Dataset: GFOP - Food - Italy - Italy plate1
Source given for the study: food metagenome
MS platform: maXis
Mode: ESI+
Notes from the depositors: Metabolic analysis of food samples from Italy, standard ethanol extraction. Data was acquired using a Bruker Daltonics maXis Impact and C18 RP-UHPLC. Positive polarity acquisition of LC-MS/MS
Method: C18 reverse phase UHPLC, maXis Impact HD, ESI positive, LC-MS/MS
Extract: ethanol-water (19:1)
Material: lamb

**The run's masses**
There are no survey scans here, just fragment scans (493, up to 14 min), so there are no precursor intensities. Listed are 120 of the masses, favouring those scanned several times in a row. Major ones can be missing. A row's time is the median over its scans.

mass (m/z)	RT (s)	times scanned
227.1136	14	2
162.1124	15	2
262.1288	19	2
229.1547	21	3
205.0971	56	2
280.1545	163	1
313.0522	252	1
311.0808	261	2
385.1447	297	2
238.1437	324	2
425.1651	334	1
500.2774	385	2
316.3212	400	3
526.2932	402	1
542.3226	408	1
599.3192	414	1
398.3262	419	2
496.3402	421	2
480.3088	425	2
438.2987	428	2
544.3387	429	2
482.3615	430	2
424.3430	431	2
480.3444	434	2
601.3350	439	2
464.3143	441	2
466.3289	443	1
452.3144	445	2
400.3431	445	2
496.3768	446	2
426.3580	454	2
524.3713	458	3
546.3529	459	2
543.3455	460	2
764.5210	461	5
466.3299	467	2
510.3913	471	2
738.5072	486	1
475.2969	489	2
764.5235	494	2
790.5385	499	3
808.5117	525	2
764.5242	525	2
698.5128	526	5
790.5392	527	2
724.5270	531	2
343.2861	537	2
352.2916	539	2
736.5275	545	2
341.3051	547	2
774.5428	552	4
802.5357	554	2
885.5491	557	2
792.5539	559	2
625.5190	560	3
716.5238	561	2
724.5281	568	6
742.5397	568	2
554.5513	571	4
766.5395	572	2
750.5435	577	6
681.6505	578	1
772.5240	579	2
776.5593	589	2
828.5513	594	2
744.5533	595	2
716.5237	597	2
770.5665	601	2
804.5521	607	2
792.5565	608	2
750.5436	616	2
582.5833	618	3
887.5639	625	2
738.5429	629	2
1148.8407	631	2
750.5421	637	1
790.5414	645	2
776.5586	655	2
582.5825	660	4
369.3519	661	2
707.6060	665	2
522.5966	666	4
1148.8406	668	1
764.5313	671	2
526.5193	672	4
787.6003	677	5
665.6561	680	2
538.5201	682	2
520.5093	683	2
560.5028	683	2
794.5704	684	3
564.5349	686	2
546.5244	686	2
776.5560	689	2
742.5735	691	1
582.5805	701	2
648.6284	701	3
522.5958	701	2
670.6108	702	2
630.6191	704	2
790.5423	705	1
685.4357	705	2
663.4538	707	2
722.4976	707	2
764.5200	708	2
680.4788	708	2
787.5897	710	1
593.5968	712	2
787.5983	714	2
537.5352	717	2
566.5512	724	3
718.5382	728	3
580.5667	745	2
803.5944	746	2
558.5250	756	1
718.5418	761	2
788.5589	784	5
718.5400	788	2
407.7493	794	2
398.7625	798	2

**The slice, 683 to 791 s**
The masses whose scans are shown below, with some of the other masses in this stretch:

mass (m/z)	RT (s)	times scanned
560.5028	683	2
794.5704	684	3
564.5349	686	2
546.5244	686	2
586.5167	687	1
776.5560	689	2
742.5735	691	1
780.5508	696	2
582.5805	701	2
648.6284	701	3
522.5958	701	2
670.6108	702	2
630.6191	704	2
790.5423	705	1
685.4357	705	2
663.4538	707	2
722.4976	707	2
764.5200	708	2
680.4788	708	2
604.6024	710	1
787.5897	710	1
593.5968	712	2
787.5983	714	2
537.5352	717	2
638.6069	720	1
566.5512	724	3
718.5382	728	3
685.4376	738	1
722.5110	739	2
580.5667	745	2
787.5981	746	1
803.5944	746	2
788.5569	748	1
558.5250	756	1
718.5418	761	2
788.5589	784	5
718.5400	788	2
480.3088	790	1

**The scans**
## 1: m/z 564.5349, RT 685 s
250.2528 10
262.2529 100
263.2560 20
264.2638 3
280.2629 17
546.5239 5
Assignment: Likely formula C36H69NO3 ([M+H]+, ion C36H70NO3+). Estimated probability 0.97. Likely class: Sphingolipids.
Peak formulas, by exact mass: 546.5239 C36H68NO2+; 280.2629 C18H34NO+; 262.2529 C18H32N+; 250.2528 C17H32N+

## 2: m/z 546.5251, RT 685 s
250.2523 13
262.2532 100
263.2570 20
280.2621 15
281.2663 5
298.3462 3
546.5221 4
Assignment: Appears at about the same time as scan 1, and together they fit one molecule, C36H69NO3, as [M+H]+ there and [M+H-H2O]+ here. A weak lead: Cer 36:2;O2, C36H69NO3, [M+H-H2O]+. Estimated probability 0.62.
Peak formulas, by exact mass: 546.5221 C36H68NO2+ precursor; 280.2621 C18H34NO+; 262.2532 C18H32N+; 250.2523 C17H32N+

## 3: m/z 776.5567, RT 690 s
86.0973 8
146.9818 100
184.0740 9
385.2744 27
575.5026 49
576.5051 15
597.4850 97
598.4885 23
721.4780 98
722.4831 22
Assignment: Tentative composition C45H79NO7P+. Much of the strong signal is not assigned to this ion.

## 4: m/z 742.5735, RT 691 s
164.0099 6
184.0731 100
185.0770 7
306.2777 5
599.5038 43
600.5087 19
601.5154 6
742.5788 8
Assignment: Lipid: PC O-34:3 (C42H80NO7P, [M+H]+). Sum composition; the individual chains are not resolved.
Peak formulas, by exact mass: 742.5788 C42H81NO7P+ precursor; 599.5038 C39H67O4+; 306.2777 C20H36NO+; 164.0099 C4H7NO4P+

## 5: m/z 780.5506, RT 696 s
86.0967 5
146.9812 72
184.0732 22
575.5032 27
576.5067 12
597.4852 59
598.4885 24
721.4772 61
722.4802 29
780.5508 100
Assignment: Likely formula C42H80NO8P ([M+Na]+, ion C42H80NNaO8P+). Estimated probability 0.74. Likely class: Glycerophospholipids.
Peak formulas, by exact mass: 780.5508 C42H80NNaO8P+ precursor; 721.4772 C39H71NaO8P+; 146.9812 C2H5NaO4P+; 86.0967 C5H12N+

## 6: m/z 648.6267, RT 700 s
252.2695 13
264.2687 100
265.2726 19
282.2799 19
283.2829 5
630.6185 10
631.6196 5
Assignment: Level 3: Cer 18:1;O2/24:1 | C42H81NO3 | [M+H]+.
Peak formulas, by exact mass: 630.6185 C42H80NO2+; 282.2799 C18H36NO+; 264.2687 C18H34N+; 252.2695 C17H34N+

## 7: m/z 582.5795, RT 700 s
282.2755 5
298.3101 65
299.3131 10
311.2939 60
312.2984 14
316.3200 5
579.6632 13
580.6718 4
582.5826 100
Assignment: The ion is C37H76NO3+. Estimated probability 0.95.
Peak formulas, by exact mass: 582.5826 C37H76NO3+ precursor; 316.3200 C19H42NO2+; 311.2939 C20H39O2+; 298.3101 C19H40NO+

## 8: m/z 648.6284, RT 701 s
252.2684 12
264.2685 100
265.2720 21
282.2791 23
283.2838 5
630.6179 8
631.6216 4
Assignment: [M+H]+ of Cer 18:1;O2/24:1, C42H81NO3 (rule-based lipid annotation).
Peak formulas, by exact mass: 630.6179 C42H80NO2+; 282.2791 C18H36NO+; 264.2685 C18H34N+; 252.2684 C17H34N+

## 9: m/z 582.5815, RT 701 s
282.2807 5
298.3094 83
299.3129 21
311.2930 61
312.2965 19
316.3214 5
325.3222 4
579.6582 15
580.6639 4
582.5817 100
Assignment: Ranked ion formulas (unconfirmed): C37H76NO3+, score 0.67. Top candidate: [M+H]+ of C37H75NO3. Under C37H76NO3+: fragments: 316.3214 C19H42NO2+, 311.2930 C20H39O2+, 298.3094 C19H40NO+. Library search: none.

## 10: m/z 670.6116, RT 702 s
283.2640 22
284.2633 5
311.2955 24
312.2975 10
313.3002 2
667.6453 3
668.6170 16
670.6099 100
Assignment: Appears at about the same time as scan 6, and together they fit one molecule, C42H81NO3, as [M+H]+ there and [M+Na]+ here. A weak lead: Cer 42:2;O2, C42H81NO3, [M+Na]+. Another ion of the same compound would help confirm this. Estimated probability 0.57.
Peak formulas, by exact mass: 670.6099 C42H81NNaO3+ precursor; 311.2955 C20H39O2+; 283.2640 C18H35O2+

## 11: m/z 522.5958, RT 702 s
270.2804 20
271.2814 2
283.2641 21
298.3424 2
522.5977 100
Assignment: Tentative composition C36H76N+. This scan alone may not settle the call.

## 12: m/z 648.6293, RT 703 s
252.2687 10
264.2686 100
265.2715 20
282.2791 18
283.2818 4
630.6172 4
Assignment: ceramide; Cer 18:1;O2/24:1; C42H81NO3; [M+H]+. Double-bond positions are not determined.
Peak formulas, by exact mass: 630.6172 C42H80NO2+; 282.2791 C18H36NO+; 264.2686 C18H34N+; 252.2687 C17H34N+

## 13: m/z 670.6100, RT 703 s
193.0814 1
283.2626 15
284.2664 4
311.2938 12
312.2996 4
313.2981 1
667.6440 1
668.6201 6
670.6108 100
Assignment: Appears at about the same time as scan 6, and the two masses fit one molecule, C42H81NO3, as [M+H]+ there and [M+Na]+ here. A weak lead: Cer 42:2;O2, C42H81NO3, [M+Na]+. Another ion of the same compound would help confirm this. Estimated probability 0.57.
Peak formulas, by exact mass: 670.6108 C42H81NNaO3+ precursor; 311.2938 C20H39O2+; 283.2626 C18H35O2+

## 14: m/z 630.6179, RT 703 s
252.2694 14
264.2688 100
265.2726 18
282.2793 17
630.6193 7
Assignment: Elutes with scan 6, and together they fit one molecule, C42H81NO3, as [M+H]+ there and [M+H-H2O]+ here. Cer 18:1;O2/24:1, C42H81NO3, [M+H-H2O]+; ceramide by its class-specific fragments.
Peak formulas, by exact mass: 630.6193 C42H80NO2+ precursor; 282.2793 C18H36NO+; 264.2688 C18H34N+; 252.2694 C17H34N+

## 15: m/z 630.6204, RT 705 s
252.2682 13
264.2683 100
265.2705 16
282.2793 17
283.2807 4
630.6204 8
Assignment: Comes out with scan 6, and together they fit one molecule, C42H81NO3, as [M+H]+ there and [M+H-H2O]+ here. The fragments point to ceramide: Cer 18:1;O2/24:1, C42H81NO3, [M+H-H2O]+.
Peak formulas, by exact mass: 630.6204 C42H80NO2+ precursor; 282.2793 C18H36NO+; 264.2683 C18H34N+; 252.2682 C17H34N+

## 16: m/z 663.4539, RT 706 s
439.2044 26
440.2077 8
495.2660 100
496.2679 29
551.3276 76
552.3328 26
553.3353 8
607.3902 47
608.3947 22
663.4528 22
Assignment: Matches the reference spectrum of Tris(2,4-di-tert-butylphenyl)phosphate. Formula C42H63O4P, ion [M+H]+, structure CC(C)(C)c1ccc(OP(=O)(Oc2ccc(C(C)(C)C)cc2C(C)(C)C)Oc2ccc(C(C)(C)C)cc2C(C)(C)C)c(C(C)(C)C)c1. Class: Organic acids and derivatives / Organic phosphoric acids and derivatives.
Peak formulas, by exact mass: 663.4528 C42H64O4P+ precursor; 607.3902 C38H56O4P+; 551.3276 C34H48O4P+; 495.2660 C30H40O4P+; 439.2044 C26H32O4P+

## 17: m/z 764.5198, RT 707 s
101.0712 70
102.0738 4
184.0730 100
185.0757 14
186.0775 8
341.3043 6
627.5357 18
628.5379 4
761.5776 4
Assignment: The ion is C43H75NO8P+. Estimated probability 0.91. Likely class: Glycerophospholipids.
Peak formulas, by exact mass: 627.5357 C41H71O4+; 341.3043 C21H41O3+

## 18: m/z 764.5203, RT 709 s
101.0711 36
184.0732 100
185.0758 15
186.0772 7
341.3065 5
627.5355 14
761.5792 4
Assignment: Tentative composition C43H75NO8P+. Estimated probability 0.88. Likely class: Glycerophospholipids. This scan alone may not settle the call.
Peak formulas, by exact mass: 627.5355 C41H71O4+; 341.3065 C21H41O3+

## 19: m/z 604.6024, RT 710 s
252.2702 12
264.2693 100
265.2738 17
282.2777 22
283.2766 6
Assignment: Cer 18:1;O2/22:0, C40H79NO3, [M+H-H2O]+; ceramide by its class-specific fragments. Double-bond positions are not determined.
Peak formulas, by exact mass: 282.2777 C18H36NO+; 264.2693 C18H34N+

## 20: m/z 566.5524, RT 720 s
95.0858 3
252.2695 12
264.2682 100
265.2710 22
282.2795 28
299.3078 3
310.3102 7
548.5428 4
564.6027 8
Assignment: ceramide; Cer 18:1;O2/18:0; C36H71NO3; [M+H]+.
Peak formulas, by exact mass: 310.3102 C20H40NO+; 282.2795 C18H36NO+; 264.2682 C18H34N+; 252.2695 C17H34N+

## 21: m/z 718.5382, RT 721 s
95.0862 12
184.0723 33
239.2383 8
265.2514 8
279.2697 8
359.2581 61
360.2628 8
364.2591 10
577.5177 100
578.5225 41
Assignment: The ion is C39H77NO8P+. Estimated probability 1.00. Likely class: Glycerophospholipids.
Peak formulas, by exact mass: 577.5177 C37H69O4+; 364.2591 C22H36O4+•; 359.2581 C23H35O3+; 265.2514 C18H33O+; 95.0862 C7H11+

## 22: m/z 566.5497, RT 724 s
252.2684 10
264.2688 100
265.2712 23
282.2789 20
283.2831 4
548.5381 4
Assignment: Fragments are those of a ceramide. Mass fits Cer 18:1;O2/18:0, C36H71NO3, as [M+H]+.
Peak formulas, by exact mass: 282.2789 C18H36NO+; 264.2688 C18H34N+; 252.2684 C17H34N+

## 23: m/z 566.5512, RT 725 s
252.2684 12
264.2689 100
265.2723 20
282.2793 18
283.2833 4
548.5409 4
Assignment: ceramide; Cer 18:1;O2/18:0; C36H71NO3; [M+H]+. Double-bond positions are not determined.
Peak formulas, by exact mass: 282.2793 C18H36NO+; 264.2689 C18H34N+; 252.2684 C17H34N+

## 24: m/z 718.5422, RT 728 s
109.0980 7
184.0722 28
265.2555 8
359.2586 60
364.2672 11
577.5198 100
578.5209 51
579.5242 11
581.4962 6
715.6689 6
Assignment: The ion is C39H77NO8P+. Estimated probability 1.00. Likely class: Glycerophospholipids.
Peak formulas, by exact mass: 577.5198 C37H69O4+; 359.2586 C23H35O3+

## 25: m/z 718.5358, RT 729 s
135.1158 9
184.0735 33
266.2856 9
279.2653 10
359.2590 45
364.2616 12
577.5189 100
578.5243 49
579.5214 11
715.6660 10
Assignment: The ion is C39H77NO8P+. Estimated probability 1.00. Likely class: Glycerophospholipids.
Peak formulas, by exact mass: 577.5189 C37H69O4+; 364.2616 C18H39NO4P+; 359.2590 C23H35O3+; 135.1158 C10H15+

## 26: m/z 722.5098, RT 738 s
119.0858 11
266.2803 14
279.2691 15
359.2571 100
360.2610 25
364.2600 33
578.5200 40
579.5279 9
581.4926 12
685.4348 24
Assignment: Tentative composition C41H73NO7P+. Estimated probability 0.80. Likely class: Glycerophospholipids.
Peak formulas, by exact mass: 581.4926 C39H65O3+; 364.2600 C18H39NO4P+; 359.2571 C23H35O3+; 279.2691 C19H35O+; 119.0858 C9H11+

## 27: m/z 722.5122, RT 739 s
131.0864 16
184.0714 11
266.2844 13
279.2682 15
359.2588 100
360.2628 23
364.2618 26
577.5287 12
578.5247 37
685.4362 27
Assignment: The ion is C41H73NO7P+. Estimated probability 1.00. Likely class: Glycerophospholipids.
Peak formulas, by exact mass: 359.2588 C23H35O3+; 279.2682 C19H35O+; 266.2844 C18H36N+; 131.0864 C10H11+

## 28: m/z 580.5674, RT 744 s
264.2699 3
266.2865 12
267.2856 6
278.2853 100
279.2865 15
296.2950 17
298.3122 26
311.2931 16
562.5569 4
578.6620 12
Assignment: A weak lead: Cer 37:1;O2, C37H73NO3, [M+H]+. Estimated probability 0.53.
Peak formulas, by exact mass: 311.2931 C20H39O2+; 296.2950 C19H38NO+; 278.2853 C19H36N+

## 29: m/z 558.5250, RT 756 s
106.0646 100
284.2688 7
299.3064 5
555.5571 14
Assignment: The ion is C37H68NO2+. Estimated probability 0.93.

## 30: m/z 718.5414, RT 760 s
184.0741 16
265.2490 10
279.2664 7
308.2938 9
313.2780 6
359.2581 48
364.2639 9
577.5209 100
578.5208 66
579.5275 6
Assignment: The ion is C39H77NO8P+. Estimated probability 1.00. Likely class: Glycerophospholipids.
Peak formulas, by exact mass: 577.5209 C37H69O4+; 364.2639 C25H34NO+; 359.2581 C23H35O3+; 308.2938 C20H38NO+

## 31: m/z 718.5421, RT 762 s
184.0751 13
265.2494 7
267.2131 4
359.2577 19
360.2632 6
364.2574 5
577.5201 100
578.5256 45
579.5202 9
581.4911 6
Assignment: The ion is C39H77NO8P+. Estimated probability 1.00. Likely class: Glycerophospholipids.
Peak formulas, by exact mass: 581.4911 C32H70O6P+; 577.5201 C37H69O4+; 359.2577 C23H35O3+

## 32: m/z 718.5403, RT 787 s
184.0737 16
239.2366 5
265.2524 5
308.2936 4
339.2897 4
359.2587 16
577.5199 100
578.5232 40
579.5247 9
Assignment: The ion is C39H77NO8P+. Estimated probability 1.00. Likely class: Glycerophospholipids.
Peak formulas, by exact mass: 577.5199 C37H69O4+; 359.2587 C23H35O3+; 265.2524 C18H33O+; 239.2366 C16H31O+

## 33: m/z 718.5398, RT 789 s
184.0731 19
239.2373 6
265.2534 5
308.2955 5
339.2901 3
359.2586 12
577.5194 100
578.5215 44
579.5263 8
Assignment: The ion is C39H77NO8P+. Estimated probability 1.00. Likely class: Glycerophospholipids.
Peak formulas, by exact mass: 577.5194 C37H69O4+; 359.2586 C23H35O3+; 308.2955 C20H38NO+; 265.2534 C18H33O+; 239.2373 C16H31O+

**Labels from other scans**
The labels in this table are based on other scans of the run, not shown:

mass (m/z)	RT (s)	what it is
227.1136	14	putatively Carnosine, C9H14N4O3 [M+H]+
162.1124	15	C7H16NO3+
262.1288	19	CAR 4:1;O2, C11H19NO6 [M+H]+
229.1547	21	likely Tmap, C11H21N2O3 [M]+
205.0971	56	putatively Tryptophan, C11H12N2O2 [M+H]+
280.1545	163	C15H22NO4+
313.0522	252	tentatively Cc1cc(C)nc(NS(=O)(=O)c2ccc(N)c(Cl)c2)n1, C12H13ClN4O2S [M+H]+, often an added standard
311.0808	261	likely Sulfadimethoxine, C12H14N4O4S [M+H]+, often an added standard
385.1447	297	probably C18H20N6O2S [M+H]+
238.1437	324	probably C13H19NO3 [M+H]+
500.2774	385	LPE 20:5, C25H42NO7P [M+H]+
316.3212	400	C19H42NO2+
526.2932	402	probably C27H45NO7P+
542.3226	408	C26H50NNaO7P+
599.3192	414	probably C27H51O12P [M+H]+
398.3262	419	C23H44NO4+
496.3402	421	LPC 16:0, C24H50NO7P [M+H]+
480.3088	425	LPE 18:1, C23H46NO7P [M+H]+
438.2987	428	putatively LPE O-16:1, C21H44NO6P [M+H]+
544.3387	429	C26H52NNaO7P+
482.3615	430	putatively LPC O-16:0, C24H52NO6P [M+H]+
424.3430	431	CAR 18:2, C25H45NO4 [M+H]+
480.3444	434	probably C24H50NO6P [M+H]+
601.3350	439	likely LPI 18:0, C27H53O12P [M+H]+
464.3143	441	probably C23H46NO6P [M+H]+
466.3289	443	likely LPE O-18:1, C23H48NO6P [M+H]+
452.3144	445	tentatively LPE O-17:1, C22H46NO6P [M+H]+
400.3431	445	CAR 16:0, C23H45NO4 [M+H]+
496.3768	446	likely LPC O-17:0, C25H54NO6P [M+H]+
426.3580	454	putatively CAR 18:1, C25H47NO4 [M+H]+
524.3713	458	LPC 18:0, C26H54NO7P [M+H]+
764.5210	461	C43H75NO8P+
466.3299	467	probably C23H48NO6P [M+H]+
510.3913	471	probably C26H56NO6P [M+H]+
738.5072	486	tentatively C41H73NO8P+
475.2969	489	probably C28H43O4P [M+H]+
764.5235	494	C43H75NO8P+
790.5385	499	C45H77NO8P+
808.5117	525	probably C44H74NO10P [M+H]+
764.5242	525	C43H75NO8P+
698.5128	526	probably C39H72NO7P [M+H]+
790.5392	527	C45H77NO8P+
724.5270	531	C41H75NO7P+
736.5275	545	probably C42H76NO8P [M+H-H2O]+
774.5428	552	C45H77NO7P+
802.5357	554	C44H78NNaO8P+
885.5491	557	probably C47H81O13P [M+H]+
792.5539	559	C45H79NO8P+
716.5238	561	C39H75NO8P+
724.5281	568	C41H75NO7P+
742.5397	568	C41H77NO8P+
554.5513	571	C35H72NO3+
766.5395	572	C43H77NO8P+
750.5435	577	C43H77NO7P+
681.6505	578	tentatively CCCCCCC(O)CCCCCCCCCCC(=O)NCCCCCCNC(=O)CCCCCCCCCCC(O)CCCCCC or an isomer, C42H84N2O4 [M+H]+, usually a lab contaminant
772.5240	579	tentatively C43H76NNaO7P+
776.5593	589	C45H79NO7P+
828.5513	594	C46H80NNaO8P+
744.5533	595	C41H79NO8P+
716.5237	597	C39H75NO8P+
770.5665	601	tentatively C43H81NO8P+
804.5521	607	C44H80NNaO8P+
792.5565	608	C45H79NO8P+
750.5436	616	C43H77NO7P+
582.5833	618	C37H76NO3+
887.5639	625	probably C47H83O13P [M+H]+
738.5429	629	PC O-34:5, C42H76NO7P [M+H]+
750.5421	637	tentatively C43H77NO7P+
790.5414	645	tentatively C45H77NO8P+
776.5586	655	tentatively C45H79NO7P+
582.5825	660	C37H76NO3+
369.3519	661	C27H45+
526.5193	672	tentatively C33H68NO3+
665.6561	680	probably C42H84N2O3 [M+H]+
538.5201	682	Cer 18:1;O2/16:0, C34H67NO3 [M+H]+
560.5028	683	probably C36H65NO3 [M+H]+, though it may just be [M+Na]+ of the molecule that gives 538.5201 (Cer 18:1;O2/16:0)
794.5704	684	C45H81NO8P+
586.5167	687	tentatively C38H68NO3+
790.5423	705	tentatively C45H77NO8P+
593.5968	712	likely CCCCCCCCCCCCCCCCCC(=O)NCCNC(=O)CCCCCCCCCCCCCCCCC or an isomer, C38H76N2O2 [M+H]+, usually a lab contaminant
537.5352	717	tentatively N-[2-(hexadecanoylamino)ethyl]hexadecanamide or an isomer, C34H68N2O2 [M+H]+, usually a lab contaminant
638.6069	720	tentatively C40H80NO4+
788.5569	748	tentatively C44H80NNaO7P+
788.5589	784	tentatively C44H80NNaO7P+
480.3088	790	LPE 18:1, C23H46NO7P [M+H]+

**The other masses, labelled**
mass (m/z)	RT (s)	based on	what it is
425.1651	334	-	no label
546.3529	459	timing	probably [M+Na]+ of the molecule that gives 524.3713 (LPC 18:0)
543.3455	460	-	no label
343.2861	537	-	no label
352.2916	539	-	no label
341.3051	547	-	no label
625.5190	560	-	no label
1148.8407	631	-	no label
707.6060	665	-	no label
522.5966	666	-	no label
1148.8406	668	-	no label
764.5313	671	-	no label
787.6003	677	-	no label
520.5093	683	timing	probably [M+H-H2O]+ of the molecule that gives 538.5201 (Cer 18:1;O2/16:0)
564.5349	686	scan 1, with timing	probably [M+H]+ of the molecule that gives 546.5244 (tentatively Cer 36:2;O2)
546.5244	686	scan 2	tentatively Cer 36:2;O2, C36H69NO3 [M+H-H2O]+
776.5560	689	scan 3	tentatively C45H79NO7P+ (the spectrum may be mixed)
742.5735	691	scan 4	PC O-34:3, C42H80NO7P [M+H]+
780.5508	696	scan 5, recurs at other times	probably C42H80NO8P [M+Na]+ (perhaps background, or a peak's tail)
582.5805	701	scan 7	C37H76NO3+
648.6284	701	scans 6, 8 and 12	Cer 18:1;O2/24:1, C42H81NO3 [M+H]+
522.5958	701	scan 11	tentatively C36H76N+
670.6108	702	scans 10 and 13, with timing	probably [M+Na]+ of the molecule that gives 648.6284 (Cer 18:1;O2/24:1)
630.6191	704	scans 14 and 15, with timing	probably [M+H-H2O]+ of the molecule that gives 648.6284 (Cer 18:1;O2/24:1)
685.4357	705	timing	probably [M+Na]+ of the molecule that gives 663.4538 (putatively Tris(2,4-di-tert-butylphenyl)phosphate), usually a lab contaminant
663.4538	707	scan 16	putatively Tris(2,4-di-tert-butylphenyl)phosphate, C42H63O4P [M+H]+, usually a lab contaminant
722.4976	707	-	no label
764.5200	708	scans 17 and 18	C43H75NO8P+
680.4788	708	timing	probably [M+NH4]+ of the molecule that gives 663.4538 (putatively Tris(2,4-di-tert-butylphenyl)phosphate), usually a lab contaminant
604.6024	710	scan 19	Cer 18:1;O2/22:0, C40H79NO3 [M+H-H2O]+
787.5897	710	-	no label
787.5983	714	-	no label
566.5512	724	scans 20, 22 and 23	Cer 18:1;O2/18:0, C36H71NO3 [M+H]+
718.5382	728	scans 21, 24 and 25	C39H77NO8P+
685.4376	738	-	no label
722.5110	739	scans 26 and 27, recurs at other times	tentatively C41H73NO7P+ (perhaps background, or a peak's tail)
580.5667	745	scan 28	tentatively Cer 37:1;O2, C37H73NO3 [M+H]+
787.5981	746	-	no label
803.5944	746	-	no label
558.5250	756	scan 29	C37H68NO2+
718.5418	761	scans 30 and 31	C39H77NO8P+
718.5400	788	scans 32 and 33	C39H77NO8P+
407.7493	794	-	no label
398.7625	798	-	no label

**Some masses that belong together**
- At 458 s, 2 masses probably come from one molecule, LPC 18:0 (C26H54NO7P): 524.3713 [M+H]+ and 546.3529 [M+Na]+.
- At 682 s, 2 masses probably come from one molecule, Cer 18:1;O2/16:0 (C34H67NO3): 538.5201 [M+H]+ and 520.5093 [M+H-H2O]+.
- At 686 s, 2 masses probably come from one molecule, tentatively Cer 36:2;O2 (C36H69NO3): 546.5244 [M+H-H2O]+ and 564.5349 [M+H]+.
- At 701 s, 3 masses probably come from one molecule, Cer 18:1;O2/24:1 (C42H81NO3): 648.6284 [M+H]+, 670.6108 [M+Na]+ and 630.6191 [M+H-H2O]+.
- At 707 s, 3 masses probably come from one molecule, putatively Tris(2,4-di-tert-butylphenyl)phosphate (C42H63O4P), usually a lab contaminant: 663.4538 [M+H]+, 685.4357 [M+Na]+ and 680.4788 [M+NH4]+.